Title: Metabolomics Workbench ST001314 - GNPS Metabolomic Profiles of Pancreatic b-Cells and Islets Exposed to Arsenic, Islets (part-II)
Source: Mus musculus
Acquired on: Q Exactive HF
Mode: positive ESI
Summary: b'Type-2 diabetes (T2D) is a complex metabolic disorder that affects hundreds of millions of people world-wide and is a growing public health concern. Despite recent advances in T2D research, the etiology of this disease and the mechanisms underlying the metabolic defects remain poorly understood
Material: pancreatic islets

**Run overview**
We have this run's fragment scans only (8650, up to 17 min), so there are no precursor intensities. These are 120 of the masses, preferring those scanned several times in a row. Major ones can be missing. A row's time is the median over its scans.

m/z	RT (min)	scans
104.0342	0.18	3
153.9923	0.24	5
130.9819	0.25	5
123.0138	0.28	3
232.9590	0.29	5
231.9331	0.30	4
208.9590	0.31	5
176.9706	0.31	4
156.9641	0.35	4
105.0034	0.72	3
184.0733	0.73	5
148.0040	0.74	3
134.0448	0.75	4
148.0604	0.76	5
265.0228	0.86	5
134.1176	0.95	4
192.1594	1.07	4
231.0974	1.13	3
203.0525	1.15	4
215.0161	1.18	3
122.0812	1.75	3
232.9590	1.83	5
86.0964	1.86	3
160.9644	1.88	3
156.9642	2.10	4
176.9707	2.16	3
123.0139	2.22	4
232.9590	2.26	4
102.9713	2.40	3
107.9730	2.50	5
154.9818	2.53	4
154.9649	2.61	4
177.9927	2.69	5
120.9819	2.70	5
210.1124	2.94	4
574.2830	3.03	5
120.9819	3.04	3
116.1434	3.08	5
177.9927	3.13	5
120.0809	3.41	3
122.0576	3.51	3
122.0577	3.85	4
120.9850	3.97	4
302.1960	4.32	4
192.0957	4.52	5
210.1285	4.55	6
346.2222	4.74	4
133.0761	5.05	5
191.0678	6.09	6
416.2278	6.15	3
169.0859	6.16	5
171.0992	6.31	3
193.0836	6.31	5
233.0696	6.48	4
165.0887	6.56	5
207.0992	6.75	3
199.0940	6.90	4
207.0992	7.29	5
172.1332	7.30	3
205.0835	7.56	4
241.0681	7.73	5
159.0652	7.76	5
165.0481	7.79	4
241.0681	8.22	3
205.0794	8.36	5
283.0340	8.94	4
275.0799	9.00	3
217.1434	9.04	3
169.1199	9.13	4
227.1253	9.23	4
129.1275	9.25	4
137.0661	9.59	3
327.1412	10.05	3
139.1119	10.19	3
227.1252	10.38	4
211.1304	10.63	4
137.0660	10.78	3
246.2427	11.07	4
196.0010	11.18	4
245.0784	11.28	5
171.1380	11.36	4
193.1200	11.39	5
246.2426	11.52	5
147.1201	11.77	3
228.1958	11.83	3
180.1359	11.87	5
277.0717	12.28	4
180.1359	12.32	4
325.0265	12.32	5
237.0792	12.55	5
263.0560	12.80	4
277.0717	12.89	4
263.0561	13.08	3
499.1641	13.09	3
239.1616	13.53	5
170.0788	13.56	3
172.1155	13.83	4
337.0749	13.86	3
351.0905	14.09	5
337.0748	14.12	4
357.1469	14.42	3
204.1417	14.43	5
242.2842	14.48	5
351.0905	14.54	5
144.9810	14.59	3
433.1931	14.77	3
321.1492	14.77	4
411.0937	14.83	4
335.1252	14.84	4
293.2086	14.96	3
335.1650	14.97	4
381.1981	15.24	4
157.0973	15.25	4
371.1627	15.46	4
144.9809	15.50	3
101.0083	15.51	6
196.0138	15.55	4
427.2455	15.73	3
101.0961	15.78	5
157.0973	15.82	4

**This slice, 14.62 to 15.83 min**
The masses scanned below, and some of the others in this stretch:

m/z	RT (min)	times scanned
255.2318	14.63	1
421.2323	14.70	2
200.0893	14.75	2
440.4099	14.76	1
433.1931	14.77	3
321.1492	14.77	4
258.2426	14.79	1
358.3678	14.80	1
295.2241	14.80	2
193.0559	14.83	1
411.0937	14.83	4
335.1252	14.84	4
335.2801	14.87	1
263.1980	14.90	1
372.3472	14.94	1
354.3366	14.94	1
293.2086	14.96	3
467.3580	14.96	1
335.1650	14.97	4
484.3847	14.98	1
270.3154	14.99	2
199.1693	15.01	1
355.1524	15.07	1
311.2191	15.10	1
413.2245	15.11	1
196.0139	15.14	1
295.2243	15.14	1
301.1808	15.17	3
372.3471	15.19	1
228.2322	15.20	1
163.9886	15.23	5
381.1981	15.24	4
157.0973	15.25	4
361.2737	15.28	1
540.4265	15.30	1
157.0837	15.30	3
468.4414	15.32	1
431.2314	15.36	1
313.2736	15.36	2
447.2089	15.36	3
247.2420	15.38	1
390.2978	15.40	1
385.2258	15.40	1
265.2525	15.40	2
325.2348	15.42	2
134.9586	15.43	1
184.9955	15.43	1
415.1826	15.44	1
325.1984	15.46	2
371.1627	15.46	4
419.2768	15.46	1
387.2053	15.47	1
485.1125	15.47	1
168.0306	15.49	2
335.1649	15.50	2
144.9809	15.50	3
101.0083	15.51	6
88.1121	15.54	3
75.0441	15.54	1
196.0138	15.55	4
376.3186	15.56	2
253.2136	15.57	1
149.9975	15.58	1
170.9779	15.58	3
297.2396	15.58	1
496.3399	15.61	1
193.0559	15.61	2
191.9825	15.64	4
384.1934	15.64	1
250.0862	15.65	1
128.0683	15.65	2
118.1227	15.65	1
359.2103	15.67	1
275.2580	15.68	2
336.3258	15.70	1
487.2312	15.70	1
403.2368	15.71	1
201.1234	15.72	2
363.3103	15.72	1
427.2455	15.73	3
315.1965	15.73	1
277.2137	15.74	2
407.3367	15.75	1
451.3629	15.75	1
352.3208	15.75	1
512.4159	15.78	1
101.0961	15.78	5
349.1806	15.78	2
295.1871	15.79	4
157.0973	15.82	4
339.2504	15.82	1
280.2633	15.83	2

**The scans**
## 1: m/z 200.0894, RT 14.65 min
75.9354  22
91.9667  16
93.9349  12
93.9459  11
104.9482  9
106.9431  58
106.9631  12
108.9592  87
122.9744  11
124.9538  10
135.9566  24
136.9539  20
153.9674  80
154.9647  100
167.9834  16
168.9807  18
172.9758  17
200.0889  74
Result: Likely inorganic or metal-containing ion. Confidence 0.80.

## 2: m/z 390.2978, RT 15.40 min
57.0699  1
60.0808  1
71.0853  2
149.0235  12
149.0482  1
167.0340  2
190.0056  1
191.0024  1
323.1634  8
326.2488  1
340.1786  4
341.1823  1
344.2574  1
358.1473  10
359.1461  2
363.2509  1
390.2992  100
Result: No formula scored well. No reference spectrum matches.

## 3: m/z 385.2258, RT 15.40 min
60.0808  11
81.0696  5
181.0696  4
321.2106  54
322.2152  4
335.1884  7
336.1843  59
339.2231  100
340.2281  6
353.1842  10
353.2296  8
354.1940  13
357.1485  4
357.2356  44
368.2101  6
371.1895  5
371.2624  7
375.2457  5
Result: Neutral losses: CH2O2 + H2O to 321.2106. No formula scored well. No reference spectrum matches.

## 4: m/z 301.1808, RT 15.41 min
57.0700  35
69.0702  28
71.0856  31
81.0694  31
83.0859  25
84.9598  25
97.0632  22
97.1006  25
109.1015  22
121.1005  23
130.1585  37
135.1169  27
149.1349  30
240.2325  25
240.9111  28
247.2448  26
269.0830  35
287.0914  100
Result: No formula scored well. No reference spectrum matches.

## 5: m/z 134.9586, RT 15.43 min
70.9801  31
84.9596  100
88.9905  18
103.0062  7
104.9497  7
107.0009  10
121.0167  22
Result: Likely inorganic or metal-containing ion. Confidence 0.80.

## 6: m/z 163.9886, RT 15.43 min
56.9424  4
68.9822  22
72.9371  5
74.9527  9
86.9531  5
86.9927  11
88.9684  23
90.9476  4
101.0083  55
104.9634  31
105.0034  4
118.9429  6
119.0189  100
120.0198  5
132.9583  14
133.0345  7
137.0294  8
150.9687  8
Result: Likely inorganic or metal-containing ion. Confidence 0.80.

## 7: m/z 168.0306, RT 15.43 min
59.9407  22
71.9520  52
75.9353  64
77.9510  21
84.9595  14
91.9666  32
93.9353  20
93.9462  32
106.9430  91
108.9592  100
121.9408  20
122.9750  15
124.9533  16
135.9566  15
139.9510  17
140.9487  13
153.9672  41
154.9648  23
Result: Likely inorganic or metal-containing ion. Confidence 0.80.

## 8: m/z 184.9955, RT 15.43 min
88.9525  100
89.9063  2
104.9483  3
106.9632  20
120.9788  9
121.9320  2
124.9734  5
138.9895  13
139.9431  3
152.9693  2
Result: Likely inorganic or metal-containing ion. Confidence 0.80.

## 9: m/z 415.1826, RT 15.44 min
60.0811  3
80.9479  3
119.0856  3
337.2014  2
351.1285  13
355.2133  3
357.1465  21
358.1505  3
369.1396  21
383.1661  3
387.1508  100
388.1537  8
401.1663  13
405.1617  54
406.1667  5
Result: Neutral losses: C2H4 to 387.1508, C2H6O to 369.1396. No formula scored well. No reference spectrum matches.

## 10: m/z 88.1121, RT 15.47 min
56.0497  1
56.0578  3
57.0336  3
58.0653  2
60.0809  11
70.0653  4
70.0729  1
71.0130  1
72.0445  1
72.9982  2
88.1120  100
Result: C5H14N+; most likely C5H13N as [M+H]+. No structure assigned. Confidence 0.89. Class: Organonitrogen compounds.
Candidates for C5H13N [M+H]+, with the chance of each: N-ethylpropan-1-amine, CCCNCC 0.19; N,N-Diethylmethylamine, CCN(C)CC 0.10; N-ethylpropan-2-amine, CCNC(C)C 0.04; Isoamylamine, CC(C)CCN 0.04; Pentylamine, CCCCCN 0.04; none of these 0.59
Peak assignments: 58.0653: C3H8N+ loss of C2H6; 60.0809: C3H10N+ loss of C2H4; 88.1120: C5H14N+ (precursor)

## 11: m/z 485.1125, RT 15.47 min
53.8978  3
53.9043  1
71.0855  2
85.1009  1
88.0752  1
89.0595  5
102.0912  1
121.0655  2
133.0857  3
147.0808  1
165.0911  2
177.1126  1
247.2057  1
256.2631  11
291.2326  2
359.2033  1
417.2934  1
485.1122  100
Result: No formula scored well. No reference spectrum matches.

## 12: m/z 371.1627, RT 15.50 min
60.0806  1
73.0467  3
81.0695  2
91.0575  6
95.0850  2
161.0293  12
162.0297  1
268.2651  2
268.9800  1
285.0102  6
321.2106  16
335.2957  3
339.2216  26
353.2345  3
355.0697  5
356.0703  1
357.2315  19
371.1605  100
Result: No formula scored well. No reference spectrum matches.

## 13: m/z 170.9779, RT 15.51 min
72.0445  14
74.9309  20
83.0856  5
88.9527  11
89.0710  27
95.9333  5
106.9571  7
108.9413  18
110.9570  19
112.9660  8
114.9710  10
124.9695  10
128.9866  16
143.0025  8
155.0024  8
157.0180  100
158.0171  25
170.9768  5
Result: Neutral losses: C2H4O2 to 110.9570. No formula scored well. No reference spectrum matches.

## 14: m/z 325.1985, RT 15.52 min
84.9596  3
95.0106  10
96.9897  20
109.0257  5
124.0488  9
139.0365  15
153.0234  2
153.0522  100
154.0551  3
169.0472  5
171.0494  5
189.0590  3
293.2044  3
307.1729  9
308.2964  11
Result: Ranked ion formulas (unconfirmed): C16H30NaO5+, score 0.13. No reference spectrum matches.

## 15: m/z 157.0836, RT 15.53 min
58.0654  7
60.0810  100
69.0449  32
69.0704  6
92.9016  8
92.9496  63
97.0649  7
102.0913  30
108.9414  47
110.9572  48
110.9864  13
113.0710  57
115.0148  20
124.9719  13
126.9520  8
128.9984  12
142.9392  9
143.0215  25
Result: Best ion formula, uncertain: C6H14NaO3+. This spectrum alone may not be enough to confirm it.

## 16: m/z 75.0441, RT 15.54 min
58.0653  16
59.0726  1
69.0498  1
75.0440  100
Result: Best ion formula, uncertain: C3H7O2+. May be an in-source fragment.

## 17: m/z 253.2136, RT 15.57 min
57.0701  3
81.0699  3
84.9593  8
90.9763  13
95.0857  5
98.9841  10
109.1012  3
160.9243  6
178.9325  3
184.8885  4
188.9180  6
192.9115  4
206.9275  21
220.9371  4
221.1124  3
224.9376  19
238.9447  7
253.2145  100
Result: No formula scored well. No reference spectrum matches.

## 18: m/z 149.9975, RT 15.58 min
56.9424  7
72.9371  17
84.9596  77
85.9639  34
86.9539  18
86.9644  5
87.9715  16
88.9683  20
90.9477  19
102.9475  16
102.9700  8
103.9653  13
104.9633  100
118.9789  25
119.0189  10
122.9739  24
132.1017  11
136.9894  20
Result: Likely inorganic or metal-containing ion. Confidence 0.80.

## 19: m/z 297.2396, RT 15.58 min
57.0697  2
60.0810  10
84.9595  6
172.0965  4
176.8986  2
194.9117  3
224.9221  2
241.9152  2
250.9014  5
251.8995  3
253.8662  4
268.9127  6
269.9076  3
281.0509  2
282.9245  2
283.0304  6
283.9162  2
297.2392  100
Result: Composition C16H34NaO3+; not identified further. Another ion of the same compound would help confirm this.

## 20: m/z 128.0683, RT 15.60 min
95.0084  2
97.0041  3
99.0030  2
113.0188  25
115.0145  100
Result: Composition C4H11NNaO2+; not identified further. Another ion of the same compound would help confirm this. Some main peaks are unassigned, so the spectrum may be mixed.

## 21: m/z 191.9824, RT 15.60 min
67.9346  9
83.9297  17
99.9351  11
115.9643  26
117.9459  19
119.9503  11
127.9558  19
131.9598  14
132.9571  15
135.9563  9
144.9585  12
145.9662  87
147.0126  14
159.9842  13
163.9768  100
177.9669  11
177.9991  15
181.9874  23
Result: Likely inorganic or metal-containing ion. Confidence 0.80.

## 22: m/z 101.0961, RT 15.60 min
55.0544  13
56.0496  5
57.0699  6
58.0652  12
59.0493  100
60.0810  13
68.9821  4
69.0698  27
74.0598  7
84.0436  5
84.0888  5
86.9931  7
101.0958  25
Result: Tentatively Methyl isobutyl ketone, CC(=O)CC(C)C (C6H12O, [M+H]+). Confidence 0.70. Class: Organooxygen compounds.
Candidates for C6H12O [M+H]+, with the chance of each: Methyl isobutyl ketone, CC(=O)CC(C)C 0.70; none of these 0.30
Peak assignments: 55.0544: C4H7+ loss of C2H6O; 57.0699: C4H9+ loss of C2H4O; 59.0493: C3H7O+ loss of C3H6; 69.0698: C5H9+ loss of CH4O; 101.0958: C6H13O+ (precursor)

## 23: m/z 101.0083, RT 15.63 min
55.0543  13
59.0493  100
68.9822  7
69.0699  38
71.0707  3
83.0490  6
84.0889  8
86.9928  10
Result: No formula scored well. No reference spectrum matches.

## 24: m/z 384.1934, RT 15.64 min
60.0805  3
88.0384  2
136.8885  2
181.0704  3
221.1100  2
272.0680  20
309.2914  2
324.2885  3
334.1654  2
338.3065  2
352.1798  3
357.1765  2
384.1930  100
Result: Tentatively Octocrylene, CCCCC(CC)COC(=O)C(C#N)=C(c1ccccc1)c1ccccc1 (C24H27NO2, [M+Na]+). A better scan would help confirm this. Confidence 0.63.
Candidates for C24H27NO2 [M+Na]+, with the chance of each: Octocrylene, CCCCC(CC)COC(=O)C(C#N)=C(c1ccccc1)c1ccccc1 0.63; octan-2-yl 2-cyano-3,3-diphenylprop-2-enoate, CCCCCCC(C)OC(=O)C(C#N)=C(c1ccccc1)c1ccccc1 0.04; none of these 0.33
Peak assignments: 60.0805: C3H10N+; 88.0384: C3H6NO2+; 272.0680: C16H11NNaO2+; 384.1930: C24H27NNaO2+ (precursor)

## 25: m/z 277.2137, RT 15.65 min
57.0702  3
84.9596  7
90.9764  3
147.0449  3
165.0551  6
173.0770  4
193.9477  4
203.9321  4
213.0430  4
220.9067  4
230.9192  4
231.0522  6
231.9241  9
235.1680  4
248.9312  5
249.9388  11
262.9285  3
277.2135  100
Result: No formula scored well. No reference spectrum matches.

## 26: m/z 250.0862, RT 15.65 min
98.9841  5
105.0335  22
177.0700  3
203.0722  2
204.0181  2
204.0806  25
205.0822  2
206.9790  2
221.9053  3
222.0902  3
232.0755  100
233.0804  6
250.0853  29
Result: Tentatively 2-Cyano-3,3-diphenylacrylic acid, N#CC(C(=O)O)=C(c1ccccc1)c1ccccc1 (C16H11NO2, [M+H]+). Confidence 0.67.
Candidates for C16H11NO2 [M+H]+, with the chance of each: 2-Cyano-3,3-diphenylacrylic acid, N#CC(C(=O)O)=C(c1ccccc1)c1ccccc1 0.67; none of these 0.33
Peak assignments: 105.0335: C7H5O+; 204.0806: C15H10N+ loss of CH2O2; 232.0755: C16H10NO+ loss of H2O; 250.0853: C16H12NO2+ (precursor)

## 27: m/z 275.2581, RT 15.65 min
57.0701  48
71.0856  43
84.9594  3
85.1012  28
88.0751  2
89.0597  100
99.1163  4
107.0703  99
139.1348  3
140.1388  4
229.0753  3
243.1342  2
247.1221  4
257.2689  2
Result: Likely 2-(2-dodecoxyethoxy)ethanol, CCCCCCCCCCCCOCCOCCO or a close isomer (C16H34O3, [M+H]+). Confidence 0.76. Class: Organooxygen compounds.
Peak assignments: 57.0701: C4H9+; 71.0856: C5H11+; 85.1012: C6H13+; 107.0703: C4H11O3+

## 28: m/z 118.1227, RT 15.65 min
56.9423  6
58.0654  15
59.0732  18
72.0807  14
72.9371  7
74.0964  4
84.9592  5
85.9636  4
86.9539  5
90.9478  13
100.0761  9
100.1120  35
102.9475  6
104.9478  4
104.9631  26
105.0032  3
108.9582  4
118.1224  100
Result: Composition C6H16NO+; not identified further.

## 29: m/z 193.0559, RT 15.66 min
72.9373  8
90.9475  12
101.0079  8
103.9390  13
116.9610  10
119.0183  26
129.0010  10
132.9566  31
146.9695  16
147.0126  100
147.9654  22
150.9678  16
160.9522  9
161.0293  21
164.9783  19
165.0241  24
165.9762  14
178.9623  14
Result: Neutral losses: C2H4 to 165.0241, CH4O to 161.0293. No formula scored well. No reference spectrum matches.

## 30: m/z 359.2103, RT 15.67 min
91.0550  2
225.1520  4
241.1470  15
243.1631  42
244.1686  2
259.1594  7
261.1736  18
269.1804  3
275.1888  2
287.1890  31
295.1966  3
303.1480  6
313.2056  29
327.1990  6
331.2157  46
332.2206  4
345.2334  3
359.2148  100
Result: Neutral losses: CO to 331.2157, CH2O2 to 313.2056, C4H8 to 303.1480. No formula scored well. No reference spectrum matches.

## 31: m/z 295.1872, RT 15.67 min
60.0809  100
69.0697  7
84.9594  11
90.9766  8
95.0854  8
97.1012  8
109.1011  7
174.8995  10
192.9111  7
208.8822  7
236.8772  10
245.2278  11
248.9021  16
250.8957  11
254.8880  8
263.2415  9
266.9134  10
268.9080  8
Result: No formula scored well. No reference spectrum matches.

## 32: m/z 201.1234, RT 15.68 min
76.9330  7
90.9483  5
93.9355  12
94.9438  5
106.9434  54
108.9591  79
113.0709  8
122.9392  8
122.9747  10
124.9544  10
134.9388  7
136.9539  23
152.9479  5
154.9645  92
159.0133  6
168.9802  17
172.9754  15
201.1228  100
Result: Likely inorganic or metal-containing ion. Confidence 0.80.

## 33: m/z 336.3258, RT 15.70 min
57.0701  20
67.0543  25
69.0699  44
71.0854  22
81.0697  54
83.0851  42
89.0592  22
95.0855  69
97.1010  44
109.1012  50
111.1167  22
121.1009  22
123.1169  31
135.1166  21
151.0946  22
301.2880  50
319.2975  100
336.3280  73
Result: Neutral losses: H2O + NH3 to 301.2880. No formula scored well. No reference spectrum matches.

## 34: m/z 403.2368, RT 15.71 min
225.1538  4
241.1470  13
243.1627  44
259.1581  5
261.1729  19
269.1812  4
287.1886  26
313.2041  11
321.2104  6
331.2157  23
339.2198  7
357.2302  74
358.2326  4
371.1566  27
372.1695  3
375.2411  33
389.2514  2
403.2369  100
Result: Neutral losses: CO to 375.2411, CH2O2 to 357.2302. No formula scored well. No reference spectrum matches.

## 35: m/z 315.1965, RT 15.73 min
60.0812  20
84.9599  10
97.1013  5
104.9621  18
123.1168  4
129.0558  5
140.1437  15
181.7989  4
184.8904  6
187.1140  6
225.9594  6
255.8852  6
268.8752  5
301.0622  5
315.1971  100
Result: Best ion formula, uncertain: C15H32NaO3S+.

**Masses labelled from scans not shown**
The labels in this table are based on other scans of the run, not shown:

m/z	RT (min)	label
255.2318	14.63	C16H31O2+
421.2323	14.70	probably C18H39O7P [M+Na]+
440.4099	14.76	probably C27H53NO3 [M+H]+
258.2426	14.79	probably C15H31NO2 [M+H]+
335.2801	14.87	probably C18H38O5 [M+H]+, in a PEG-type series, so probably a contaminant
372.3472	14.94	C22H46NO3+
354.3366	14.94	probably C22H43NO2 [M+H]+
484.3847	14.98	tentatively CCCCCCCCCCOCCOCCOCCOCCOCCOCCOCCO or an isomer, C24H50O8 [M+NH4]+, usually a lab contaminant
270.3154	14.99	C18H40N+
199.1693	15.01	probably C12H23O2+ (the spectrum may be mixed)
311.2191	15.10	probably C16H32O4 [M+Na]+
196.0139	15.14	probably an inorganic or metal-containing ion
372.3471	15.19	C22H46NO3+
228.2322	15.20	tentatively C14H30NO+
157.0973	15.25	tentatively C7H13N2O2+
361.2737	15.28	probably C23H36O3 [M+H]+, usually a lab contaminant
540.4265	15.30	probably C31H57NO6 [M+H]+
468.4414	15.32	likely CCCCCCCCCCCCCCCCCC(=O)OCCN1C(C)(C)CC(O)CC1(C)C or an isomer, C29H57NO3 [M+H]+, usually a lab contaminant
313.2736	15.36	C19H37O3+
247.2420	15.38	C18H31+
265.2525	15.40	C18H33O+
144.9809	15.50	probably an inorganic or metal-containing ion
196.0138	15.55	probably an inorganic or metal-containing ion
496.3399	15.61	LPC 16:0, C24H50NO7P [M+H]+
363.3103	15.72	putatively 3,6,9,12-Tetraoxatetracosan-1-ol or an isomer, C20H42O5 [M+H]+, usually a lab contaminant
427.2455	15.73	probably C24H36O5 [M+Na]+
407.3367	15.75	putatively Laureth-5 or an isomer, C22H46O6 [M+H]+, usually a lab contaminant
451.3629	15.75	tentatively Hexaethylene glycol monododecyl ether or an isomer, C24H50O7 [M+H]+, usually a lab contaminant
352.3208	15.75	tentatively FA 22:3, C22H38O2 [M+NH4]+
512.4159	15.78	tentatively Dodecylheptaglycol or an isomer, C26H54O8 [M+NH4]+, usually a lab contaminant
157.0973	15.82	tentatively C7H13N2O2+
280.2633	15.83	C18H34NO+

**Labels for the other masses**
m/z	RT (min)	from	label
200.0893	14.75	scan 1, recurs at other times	probably an inorganic or metal-containing ion (perhaps background, or a peak's tail)
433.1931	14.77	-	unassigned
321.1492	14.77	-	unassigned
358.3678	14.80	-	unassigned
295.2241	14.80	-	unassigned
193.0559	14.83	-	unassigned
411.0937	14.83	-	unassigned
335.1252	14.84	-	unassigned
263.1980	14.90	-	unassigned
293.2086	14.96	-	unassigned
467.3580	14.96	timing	probably [M+H]+ of the molecule that gives 484.3847 (tentatively CCCCCCCCCCOCCOCCOCCOCCOCCOCCOCCO or an isomer), usually a lab contaminant
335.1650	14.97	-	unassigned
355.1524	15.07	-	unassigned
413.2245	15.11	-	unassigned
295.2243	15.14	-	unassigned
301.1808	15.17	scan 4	unassigned
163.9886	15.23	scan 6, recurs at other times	probably an inorganic or metal-containing ion (perhaps background, or a peak's tail)
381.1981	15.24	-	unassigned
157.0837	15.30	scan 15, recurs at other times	tentatively C6H14NaO3+ (perhaps background, or a peak's tail)
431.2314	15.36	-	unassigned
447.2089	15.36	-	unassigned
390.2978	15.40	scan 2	unassigned
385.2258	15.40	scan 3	unassigned
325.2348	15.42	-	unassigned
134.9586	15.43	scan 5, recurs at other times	probably an inorganic or metal-containing ion (perhaps background, or a peak's tail)
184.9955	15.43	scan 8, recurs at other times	probably an inorganic or metal-containing ion (perhaps background, or a peak's tail)
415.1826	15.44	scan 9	unassigned
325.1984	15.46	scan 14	unassigned
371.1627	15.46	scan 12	unassigned
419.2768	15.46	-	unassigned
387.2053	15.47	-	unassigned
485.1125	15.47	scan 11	unassigned
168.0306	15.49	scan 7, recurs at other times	probably an inorganic or metal-containing ion (perhaps background, or a peak's tail)
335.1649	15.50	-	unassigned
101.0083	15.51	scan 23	unassigned
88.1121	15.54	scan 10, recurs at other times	probably C5H13N [M+H]+ (perhaps background, or a peak's tail)
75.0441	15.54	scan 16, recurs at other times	tentatively C3H7O2+ (perhaps background, or a peak's tail)
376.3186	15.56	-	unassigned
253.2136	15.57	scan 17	unassigned
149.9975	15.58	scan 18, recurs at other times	probably an inorganic or metal-containing ion (perhaps background, or a peak's tail)
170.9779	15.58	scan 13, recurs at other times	unassigned (perhaps background, or a peak's tail)
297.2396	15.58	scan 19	probably C16H34NaO3+
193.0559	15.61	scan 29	unassigned
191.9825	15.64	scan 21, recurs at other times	probably an inorganic or metal-containing ion (perhaps background, or a peak's tail)
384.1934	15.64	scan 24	tentatively Octocrylene, C24H27NO2 [M+Na]+, usually a lab contaminant
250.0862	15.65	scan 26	tentatively 2-Cyano-3,3-diphenylacrylic acid, C16H11NO2 [M+H]+
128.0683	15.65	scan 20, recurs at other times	probably C4H11NNaO2+ (the spectrum may be mixed) (perhaps background, or a peak's tail)
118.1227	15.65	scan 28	probably C6H16NO+
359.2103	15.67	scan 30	unassigned
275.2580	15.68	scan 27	likely 2-(2-dodecoxyethoxy)ethanol or an isomer, C16H34O3 [M+H]+, usually a lab contaminant
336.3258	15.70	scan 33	unassigned
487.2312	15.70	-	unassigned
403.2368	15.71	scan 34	unassigned
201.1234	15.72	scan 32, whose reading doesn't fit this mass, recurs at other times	unassigned (perhaps background, or a peak's tail)
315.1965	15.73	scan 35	tentatively C15H32NaO3S+
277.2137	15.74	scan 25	unassigned
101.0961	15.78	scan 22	tentatively Methyl isobutyl ketone, C6H12O [M+H]+, usually a lab contaminant
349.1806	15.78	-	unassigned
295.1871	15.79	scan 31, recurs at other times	unassigned (perhaps background, or a peak's tail)
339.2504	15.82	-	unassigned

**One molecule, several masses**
- At 14.98 min, 2 masses probably come from one molecule, tentatively CCCCCCCCCCOCCOCCOCCOCCOCCOCCOCCO or an isomer (C24H50O8), usually a lab contaminant: 484.3847 [M+NH4]+ and 467.3580 [M+H]+.